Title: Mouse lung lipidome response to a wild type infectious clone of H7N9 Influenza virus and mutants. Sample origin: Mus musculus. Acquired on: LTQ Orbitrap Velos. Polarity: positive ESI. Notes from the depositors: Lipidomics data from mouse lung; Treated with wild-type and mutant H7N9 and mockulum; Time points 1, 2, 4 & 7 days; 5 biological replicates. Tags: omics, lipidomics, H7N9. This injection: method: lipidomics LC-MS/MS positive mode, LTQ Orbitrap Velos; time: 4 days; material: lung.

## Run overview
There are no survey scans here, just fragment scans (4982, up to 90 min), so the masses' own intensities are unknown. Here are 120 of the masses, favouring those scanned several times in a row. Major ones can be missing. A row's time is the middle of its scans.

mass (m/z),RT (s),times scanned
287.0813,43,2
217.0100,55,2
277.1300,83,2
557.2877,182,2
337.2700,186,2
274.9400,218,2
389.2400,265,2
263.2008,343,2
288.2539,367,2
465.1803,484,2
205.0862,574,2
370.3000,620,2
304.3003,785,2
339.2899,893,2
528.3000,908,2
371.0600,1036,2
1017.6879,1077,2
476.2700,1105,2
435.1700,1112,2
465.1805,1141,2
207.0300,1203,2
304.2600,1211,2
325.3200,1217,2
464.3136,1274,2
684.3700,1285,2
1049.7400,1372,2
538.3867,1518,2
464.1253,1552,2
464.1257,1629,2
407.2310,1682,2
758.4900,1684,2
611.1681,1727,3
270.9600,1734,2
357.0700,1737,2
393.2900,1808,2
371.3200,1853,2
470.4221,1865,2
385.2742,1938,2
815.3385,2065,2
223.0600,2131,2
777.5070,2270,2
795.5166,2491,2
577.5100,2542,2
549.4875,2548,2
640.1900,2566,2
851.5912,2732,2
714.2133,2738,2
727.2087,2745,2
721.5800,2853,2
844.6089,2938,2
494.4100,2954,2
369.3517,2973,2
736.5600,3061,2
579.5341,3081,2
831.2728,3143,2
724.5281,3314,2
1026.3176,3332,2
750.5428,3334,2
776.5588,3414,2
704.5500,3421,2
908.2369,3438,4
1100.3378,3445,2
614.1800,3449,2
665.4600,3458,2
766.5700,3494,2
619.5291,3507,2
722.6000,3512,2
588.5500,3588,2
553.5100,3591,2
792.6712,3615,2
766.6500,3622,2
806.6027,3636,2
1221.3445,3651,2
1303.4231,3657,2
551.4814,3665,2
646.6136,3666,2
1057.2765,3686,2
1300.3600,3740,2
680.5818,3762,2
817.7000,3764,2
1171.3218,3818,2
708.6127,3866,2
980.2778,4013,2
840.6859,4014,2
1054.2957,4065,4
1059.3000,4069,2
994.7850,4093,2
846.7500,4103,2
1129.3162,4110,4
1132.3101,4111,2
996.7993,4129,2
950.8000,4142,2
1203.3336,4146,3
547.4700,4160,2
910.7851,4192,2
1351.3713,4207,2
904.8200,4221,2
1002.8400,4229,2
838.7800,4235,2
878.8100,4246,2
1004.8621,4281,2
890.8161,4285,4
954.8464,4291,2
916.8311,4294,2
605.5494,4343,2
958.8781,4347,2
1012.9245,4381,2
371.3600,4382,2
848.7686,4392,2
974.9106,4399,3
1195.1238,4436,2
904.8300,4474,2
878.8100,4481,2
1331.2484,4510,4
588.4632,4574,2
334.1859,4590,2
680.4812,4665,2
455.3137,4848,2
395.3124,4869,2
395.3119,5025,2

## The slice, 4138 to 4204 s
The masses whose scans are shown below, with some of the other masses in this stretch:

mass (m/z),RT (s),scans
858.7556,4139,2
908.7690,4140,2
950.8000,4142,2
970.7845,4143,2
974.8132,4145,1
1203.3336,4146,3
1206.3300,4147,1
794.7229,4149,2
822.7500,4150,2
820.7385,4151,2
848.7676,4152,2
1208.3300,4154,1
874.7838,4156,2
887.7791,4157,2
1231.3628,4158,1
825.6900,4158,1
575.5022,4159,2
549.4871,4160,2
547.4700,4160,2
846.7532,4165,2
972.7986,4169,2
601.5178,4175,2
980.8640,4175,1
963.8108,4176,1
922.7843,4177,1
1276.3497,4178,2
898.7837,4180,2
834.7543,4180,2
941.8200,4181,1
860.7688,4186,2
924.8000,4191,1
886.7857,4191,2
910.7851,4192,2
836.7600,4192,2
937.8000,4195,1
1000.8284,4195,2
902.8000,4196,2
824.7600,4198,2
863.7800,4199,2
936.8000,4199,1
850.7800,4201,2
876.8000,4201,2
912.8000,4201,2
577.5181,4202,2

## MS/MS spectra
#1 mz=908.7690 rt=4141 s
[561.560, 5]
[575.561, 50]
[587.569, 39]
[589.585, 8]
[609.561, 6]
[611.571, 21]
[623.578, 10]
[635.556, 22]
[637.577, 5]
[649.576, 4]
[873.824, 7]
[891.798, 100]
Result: Tentative composition C58H102NO6+.

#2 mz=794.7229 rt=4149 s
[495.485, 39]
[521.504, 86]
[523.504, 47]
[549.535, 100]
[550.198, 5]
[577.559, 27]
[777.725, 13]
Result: Tentative composition C49H96NO6+.

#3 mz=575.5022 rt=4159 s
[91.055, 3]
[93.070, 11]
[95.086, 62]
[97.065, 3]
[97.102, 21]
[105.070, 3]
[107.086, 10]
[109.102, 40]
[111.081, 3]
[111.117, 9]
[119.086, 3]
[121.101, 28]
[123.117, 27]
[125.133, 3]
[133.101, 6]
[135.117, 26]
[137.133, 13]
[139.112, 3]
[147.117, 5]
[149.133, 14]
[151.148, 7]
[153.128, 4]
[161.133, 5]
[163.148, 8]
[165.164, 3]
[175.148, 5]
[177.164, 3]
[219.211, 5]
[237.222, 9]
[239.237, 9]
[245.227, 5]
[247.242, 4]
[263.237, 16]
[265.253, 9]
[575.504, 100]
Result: Ion C37H67O4+, likely [M+H-H2O]+ of C37H68O5; structure open.
Annotated peaks: 91.055 C7H7+; 93.070 C7H9+; 95.086 C7H11+; 97.065 C6H9O+; 97.102 C7H13+; 105.070 C8H9+; 107.086 C8H11+; 109.102 C8H13+; 111.081 C7H11O+; 111.117 C8H15+; 119.086 C9H11+; 121.101 C9H13+; 123.117 C9H15+; 125.133 C9H17+; 133.101 C10H13+; 135.117 C10H15+; 137.133 C10H17+; 139.112 C9H15O+; 147.117 C11H15+; 149.133 C11H17+; 151.148 C11H19+; 153.128 C10H17O+; 161.133 C12H17+; 163.148 C12H19+; 165.164 C12H21+; 175.148 C13H19+; 177.164 C13H21+; 219.211 C16H27+; 237.222 C16H29O+; 239.237 C16H31O+; 245.227 C18H29+; 247.242 C18H31+; 263.237 C18H31O+; 265.253 C18H33O+; 575.504 precursor

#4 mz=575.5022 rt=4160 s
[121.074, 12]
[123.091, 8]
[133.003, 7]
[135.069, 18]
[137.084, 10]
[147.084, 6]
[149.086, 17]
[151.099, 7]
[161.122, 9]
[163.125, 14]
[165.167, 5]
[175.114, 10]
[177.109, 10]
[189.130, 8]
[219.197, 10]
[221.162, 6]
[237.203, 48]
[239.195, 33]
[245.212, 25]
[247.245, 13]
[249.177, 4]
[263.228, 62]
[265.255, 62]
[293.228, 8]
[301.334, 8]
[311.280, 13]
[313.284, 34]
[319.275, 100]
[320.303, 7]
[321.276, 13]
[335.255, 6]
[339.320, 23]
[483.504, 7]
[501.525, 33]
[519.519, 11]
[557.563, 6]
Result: The ion is C37H67O4+. A better scan would help confirm this. Some main peaks are unassigned, so the spectrum may be mixed.

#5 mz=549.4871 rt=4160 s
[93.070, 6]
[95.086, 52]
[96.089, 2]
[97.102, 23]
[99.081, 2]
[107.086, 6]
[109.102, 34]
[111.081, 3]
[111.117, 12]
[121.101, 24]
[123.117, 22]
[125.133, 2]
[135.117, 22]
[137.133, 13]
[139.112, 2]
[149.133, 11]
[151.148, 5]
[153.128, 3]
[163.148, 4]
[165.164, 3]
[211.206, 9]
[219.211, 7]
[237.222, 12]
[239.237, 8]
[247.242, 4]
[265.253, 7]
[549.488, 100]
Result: The ion is C35H65O4+. Likely class: Glycerolipids.
Annotated peaks: 93.070 C7H9+; 95.086 C7H11+; 97.102 C7H13+; 99.081 C6H11O+; 107.086 C8H11+; 109.102 C8H13+; 111.081 C7H11O+; 111.117 C8H15+; 121.101 C9H13+; 123.117 C9H15+; 125.133 C9H17+; 135.117 C10H15+; 137.133 C10H17+; 139.112 C9H15O+; 149.133 C11H17+; 151.148 C11H19+; 153.128 C10H17O+; 163.148 C12H19+; 165.164 C12H21+; 211.206 C14H27O+; 219.211 C16H27+; 237.222 C16H29O+; 239.237 C16H31O+; 247.242 C18H31+; 265.253 C18H33O+; 549.488 precursor

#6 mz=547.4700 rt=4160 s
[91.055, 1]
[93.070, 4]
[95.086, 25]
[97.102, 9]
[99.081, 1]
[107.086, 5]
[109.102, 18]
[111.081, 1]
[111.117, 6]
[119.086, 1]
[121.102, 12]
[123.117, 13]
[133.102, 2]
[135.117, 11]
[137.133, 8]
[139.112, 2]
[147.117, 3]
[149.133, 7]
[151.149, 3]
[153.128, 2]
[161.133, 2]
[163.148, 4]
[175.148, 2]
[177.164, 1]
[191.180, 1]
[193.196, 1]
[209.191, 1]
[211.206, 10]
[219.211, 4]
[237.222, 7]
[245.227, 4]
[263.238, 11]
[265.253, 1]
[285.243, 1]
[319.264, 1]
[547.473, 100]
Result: Ion C35H63O4+, likely [M+H-H2O]+ of C35H64O5; structure open.
Annotated peaks: 91.055 C7H7+; 93.070 C7H9+; 95.086 C7H11+; 97.102 C7H13+; 99.081 C6H11O+; 107.086 C8H11+; 109.102 C8H13+; 111.081 C7H11O+; 111.117 C8H15+; 119.086 C9H11+; 121.102 C9H13+; 123.117 C9H15+; 133.102 C10H13+; 135.117 C10H15+; 137.133 C10H17+; 139.112 C9H15O+; 147.117 C11H15+; 149.133 C11H17+; 151.149 C11H19+; 153.128 C10H17O+; 161.133 C12H17+; 163.148 C12H19+; 175.148 C13H19+; 177.164 C13H21+; 191.180 C14H23+; 193.196 C14H25+; 209.191 C14H25O+; 211.206 C14H27O+; 219.211 C16H27+; 237.222 C16H29O+; 245.227 C18H29+; 263.238 C18H31O+; 265.253 C18H33O+; 285.243 C17H33O3+; 319.264 C21H35O2+; 547.473 precursor

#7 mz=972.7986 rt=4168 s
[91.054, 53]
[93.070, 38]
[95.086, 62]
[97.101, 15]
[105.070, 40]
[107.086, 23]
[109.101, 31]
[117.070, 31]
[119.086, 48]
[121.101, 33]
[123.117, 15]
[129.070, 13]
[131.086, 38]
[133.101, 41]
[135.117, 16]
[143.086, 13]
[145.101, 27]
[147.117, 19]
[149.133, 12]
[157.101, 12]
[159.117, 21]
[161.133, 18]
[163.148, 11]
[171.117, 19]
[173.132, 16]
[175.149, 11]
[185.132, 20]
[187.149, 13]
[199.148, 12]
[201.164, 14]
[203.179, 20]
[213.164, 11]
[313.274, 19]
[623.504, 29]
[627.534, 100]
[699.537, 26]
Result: Lipid: TG 60:10 (C63H102O6, [M+NH4]+).
Annotated peaks: 91.054 C7H7+; 93.070 C7H9+; 95.086 C7H11+; 97.101 C7H13+; 105.070 C8H9+; 107.086 C8H11+; 109.101 C8H13+; 117.070 C9H9+; 119.086 C9H11+; 121.101 C9H13+; 123.117 C9H15+; 129.070 C10H9+; 131.086 C10H11+; 133.101 C10H13+; 135.117 C10H15+; 143.086 C11H11+; 145.101 C11H13+; 147.117 C11H15+; 149.133 C11H17+; 157.101 C12H13+; 159.117 C12H15+; 161.133 C12H17+; 163.148 C12H19+; 171.117 C13H15+; 173.132 C13H17+; 175.149 C13H19+; 185.132 C14H17+; 187.149 C14H19+; 199.148 C15H19+; 201.164 C15H21+; 203.179 C15H23+; 213.164 C16H21+; 313.274 C19H37O3+; 623.504 C41H67O4+; 627.534 C41H71O4+; 699.537 C47H71O4+

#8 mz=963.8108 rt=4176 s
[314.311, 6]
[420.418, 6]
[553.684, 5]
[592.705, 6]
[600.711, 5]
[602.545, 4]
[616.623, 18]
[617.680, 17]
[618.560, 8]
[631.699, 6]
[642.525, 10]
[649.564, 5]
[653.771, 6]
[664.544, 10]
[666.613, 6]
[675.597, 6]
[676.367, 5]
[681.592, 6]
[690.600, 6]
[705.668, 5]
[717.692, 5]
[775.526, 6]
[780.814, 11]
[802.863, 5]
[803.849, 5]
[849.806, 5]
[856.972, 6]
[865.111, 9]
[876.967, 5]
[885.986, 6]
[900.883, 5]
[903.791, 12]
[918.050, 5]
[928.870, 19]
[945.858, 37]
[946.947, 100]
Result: Tentative composition C61H107N2O6+. This ion alone may not settle the call.

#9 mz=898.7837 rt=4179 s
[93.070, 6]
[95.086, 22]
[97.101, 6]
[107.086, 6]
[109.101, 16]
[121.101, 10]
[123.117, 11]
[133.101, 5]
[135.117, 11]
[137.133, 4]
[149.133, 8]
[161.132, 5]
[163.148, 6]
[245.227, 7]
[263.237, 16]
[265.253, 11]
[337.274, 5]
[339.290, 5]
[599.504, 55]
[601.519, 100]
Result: [M+NH4]+ of TG 54:5, C57H100O6 (rule-based lipid annotation).
Annotated peaks: 93.070 C7H9+; 95.086 C7H11+; 97.101 C7H13+; 107.086 C8H11+; 109.101 C8H13+; 121.101 C9H13+; 123.117 C9H15+; 133.101 C10H13+; 135.117 C10H15+; 137.133 C10H17+; 149.133 C11H17+; 161.132 C12H17+; 163.148 C12H19+; 245.227 C18H29+; 263.237 C18H31O+; 265.253 C18H33O+; 337.274 C21H37O3+; 339.290 C21H39O3+; 599.504 C39H67O4+; 601.519 C39H69O4+

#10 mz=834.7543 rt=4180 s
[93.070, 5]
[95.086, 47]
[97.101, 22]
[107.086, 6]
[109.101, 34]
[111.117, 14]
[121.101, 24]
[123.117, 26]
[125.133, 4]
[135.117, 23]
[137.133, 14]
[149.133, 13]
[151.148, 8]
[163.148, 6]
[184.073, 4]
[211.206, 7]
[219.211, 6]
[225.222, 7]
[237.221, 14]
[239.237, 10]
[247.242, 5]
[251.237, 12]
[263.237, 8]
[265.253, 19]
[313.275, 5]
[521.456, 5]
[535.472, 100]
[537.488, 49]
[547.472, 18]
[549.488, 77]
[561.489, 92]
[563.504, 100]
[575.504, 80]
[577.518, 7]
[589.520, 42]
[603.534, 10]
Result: [M+NH4]+ of TG 49:2, C52H96O6 (rule-based lipid annotation).
Annotated peaks: 93.070 C7H9+; 95.086 C7H11+; 97.101 C7H13+; 107.086 C8H11+; 109.101 C8H13+; 111.117 C8H15+; 121.101 C9H13+; 123.117 C9H15+; 125.133 C9H17+; 135.117 C10H15+; 137.133 C10H17+; 149.133 C11H17+; 151.148 C11H19+; 163.148 C12H19+; 211.206 C14H27O+; 219.211 C16H27+; 225.222 C15H29O+; 237.221 C16H29O+; 239.237 C16H31O+; 247.242 C18H31+; 251.237 C17H31O+; 263.237 C18H31O+; 265.253 C18H33O+; 313.275 C19H37O3+; 521.456 C33H61O4+; 535.472 C34H63O4+; 537.488 C34H65O4+; 547.472 C35H63O4+; 549.488 C35H65O4+; 561.489 C36H65O4+; 563.504 C36H67O4+; 575.504 C37H67O4+; 577.518 C37H69O4+; 589.520 C38H69O4+; 603.534 C39H71O4+

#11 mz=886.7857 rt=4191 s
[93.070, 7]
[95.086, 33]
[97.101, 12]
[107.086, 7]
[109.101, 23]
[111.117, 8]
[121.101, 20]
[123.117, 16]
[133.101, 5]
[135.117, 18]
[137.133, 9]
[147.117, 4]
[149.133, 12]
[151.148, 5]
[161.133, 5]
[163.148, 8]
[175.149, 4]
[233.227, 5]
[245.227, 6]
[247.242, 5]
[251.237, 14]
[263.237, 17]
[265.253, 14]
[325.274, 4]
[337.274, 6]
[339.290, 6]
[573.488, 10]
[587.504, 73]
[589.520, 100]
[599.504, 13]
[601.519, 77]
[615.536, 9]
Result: Level 3: TG 53:4 | C56H100O6 | [M+NH4]+.
Annotated peaks: 93.070 C7H9+; 95.086 C7H11+; 97.101 C7H13+; 107.086 C8H11+; 109.101 C8H13+; 111.117 C8H15+; 121.101 C9H13+; 123.117 C9H15+; 133.101 C10H13+; 135.117 C10H15+; 137.133 C10H17+; 147.117 C11H15+; 149.133 C11H17+; 151.148 C11H19+; 161.133 C12H17+; 163.148 C12H19+; 175.149 C13H19+; 233.227 C17H29+; 245.227 C18H29+; 247.242 C18H31+; 251.237 C17H31O+; 263.237 C18H31O+; 265.253 C18H33O+; 325.274 C20H37O3+; 337.274 C21H37O3+; 339.290 C21H39O3+; 573.488 C37H65O4+; 587.504 C38H67O4+; 589.520 C38H69O4+; 599.504 C39H67O4+; 601.519 C39H69O4+; 615.536 C40H71O4+

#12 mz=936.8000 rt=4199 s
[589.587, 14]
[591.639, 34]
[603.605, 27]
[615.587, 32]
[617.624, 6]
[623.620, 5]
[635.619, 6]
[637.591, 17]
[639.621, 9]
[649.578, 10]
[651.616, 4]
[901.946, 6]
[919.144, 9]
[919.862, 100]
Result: Tentative composition C60H106NO6+.

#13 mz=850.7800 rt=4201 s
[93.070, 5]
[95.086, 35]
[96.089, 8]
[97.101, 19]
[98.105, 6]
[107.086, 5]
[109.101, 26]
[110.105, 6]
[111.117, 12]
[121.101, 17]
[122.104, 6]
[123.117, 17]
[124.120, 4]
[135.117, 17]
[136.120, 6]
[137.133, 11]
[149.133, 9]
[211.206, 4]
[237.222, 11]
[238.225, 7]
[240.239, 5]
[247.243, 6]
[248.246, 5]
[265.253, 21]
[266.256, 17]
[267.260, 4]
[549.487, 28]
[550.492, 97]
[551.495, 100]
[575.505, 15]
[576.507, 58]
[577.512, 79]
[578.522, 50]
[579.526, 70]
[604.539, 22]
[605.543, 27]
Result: Tentative composition C53H102NO6+. What was isolated is the M+2 isotope of that ion.

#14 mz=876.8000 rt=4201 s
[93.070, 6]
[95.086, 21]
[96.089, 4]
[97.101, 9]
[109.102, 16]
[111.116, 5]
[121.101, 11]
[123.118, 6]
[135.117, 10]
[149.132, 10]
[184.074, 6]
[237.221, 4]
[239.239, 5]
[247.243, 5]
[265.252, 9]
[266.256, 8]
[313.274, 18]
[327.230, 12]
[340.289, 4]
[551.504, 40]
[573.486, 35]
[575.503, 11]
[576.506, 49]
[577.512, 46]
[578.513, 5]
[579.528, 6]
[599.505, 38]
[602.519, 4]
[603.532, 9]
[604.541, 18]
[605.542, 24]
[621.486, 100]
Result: [M+NH4]+ of TG 52:2, C55H102O6 (rule-based lipid annotation).
Annotated peaks: 93.070 C7H9+; 95.086 C7H11+; 97.101 C7H13+; 109.102 C8H13+; 111.116 C8H15+; 121.101 C9H13+; 123.118 C9H15+; 135.117 C10H15+; 149.132 C11H17+; 237.221 C16H29O+; 247.243 C18H31+; 265.252 C18H33O+; 313.274 C19H37O3+; 551.504 C35H67O4+; 575.503 C37H67O4+; 604.541 C39H72O4+•

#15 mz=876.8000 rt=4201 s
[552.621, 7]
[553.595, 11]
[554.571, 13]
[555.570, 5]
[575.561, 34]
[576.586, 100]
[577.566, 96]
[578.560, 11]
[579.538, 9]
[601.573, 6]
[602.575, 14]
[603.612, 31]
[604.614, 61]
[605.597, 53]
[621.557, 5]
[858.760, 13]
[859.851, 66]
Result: Tentative composition C55H106NO6+. A better scan would help confirm this.

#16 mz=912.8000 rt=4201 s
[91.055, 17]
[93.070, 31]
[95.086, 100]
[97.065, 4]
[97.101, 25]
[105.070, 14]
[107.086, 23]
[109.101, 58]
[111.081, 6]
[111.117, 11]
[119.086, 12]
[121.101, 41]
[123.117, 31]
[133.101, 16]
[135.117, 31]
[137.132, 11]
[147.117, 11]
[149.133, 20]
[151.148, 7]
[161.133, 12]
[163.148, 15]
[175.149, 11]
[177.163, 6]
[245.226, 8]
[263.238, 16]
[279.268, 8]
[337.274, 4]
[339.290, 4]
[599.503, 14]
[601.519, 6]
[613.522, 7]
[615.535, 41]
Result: Lipid: TG 55:5 (C58H102O6, [M+NH4]+).
Annotated peaks: 91.055 C7H7+; 93.070 C7H9+; 95.086 C7H11+; 97.065 C6H9O+; 97.101 C7H13+; 105.070 C8H9+; 107.086 C8H11+; 109.101 C8H13+; 111.081 C7H11O+; 111.117 C8H15+; 119.086 C9H11+; 121.101 C9H13+; 123.117 C9H15+; 133.101 C10H13+; 135.117 C10H15+; 137.132 C10H17+; 147.117 C11H15+; 149.133 C11H17+; 151.148 C11H19+; 161.133 C12H17+; 163.148 C12H19+; 175.149 C13H19+; 177.163 C13H21+; 245.226 C18H29+; 263.238 C18H31O+; 279.268 C19H35O+; 337.274 C21H37O3+; 339.290 C21H39O3+; 599.503 C39H67O4+; 601.519 C39H69O4+; 613.522 C40H69O4+; 615.535 C40H71O4+

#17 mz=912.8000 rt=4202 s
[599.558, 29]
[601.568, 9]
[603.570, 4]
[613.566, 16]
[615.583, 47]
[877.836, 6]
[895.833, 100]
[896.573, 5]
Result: Tentative composition C58H106NO6+. Some main peaks are unassigned, so the spectrum may be mixed.

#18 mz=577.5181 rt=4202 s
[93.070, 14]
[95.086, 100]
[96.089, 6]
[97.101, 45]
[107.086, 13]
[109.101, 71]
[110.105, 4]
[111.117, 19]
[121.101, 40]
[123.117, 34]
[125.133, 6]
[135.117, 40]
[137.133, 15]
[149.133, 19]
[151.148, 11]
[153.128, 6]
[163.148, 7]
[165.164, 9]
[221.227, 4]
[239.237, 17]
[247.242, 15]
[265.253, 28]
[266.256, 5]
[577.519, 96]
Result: The ion is C37H69O4+. Likely class: Glycerolipids.
Annotated peaks: 93.070 C7H9+; 95.086 C7H11+; 97.101 C7H13+; 107.086 C8H11+; 109.101 C8H13+; 111.117 C8H15+; 121.101 C9H13+; 123.117 C9H15+; 125.133 C9H17+; 135.117 C10H15+; 137.133 C10H17+; 149.133 C11H17+; 151.148 C11H19+; 153.128 C10H17O+; 163.148 C12H19+; 165.164 C12H21+; 221.227 C16H29+; 239.237 C16H31O+; 247.242 C18H31+; 265.253 C18H33O+; 577.519 precursor

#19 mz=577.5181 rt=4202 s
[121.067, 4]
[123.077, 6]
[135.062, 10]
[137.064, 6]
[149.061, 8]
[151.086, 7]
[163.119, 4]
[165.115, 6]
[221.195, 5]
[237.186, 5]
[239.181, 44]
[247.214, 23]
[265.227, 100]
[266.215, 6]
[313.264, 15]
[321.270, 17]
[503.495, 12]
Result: The ion is C37H69O4+. A better scan would help confirm this.

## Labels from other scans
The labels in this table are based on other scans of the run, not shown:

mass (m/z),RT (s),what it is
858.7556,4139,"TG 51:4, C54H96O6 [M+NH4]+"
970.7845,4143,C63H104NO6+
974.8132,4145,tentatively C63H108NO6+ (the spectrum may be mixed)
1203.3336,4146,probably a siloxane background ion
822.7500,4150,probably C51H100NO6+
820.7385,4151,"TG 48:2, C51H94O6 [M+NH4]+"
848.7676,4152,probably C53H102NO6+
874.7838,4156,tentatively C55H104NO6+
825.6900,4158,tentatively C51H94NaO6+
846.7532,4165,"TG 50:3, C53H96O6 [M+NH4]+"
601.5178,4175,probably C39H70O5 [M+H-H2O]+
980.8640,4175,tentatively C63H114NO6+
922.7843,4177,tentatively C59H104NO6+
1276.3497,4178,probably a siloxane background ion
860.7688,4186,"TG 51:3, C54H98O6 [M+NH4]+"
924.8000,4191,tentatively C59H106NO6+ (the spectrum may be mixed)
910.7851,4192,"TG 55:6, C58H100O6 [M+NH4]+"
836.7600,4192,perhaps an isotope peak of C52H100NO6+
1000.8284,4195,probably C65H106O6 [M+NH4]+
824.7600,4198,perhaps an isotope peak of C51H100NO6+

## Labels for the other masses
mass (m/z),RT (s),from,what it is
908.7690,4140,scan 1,tentatively C58H102NO6+
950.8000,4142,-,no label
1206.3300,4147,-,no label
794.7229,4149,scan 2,tentatively C49H96NO6+
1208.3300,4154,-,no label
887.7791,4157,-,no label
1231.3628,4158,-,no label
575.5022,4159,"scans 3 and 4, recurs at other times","probably C37H68O5 [M+H-H2O]+ (perhaps background, or a peak's tail)"
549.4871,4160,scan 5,C35H65O4+
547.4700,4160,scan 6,probably C35H64O5 [M+H-H2O]+
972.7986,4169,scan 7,"TG 60:10, C63H102O6 [M+NH4]+"
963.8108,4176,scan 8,tentatively C61H107N2O6+
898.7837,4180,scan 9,"TG 54:5, C57H100O6 [M+NH4]+"
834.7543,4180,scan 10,"TG 49:2, C52H96O6 [M+NH4]+"
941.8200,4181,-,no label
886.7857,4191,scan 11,"TG 53:4, C56H100O6 [M+NH4]+"
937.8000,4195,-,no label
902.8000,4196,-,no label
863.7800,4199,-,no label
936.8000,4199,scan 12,tentatively C60H106NO6+
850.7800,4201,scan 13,perhaps an isotope peak of C53H102NO6+
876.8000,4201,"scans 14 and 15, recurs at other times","TG 52:2, C55H102O6 [M+NH4]+ (perhaps background, or a peak's tail)"
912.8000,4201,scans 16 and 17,"TG 55:5, C58H102O6 [M+NH4]+"
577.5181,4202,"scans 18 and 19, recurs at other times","C37H69O4+ (perhaps background, or a peak's tail)"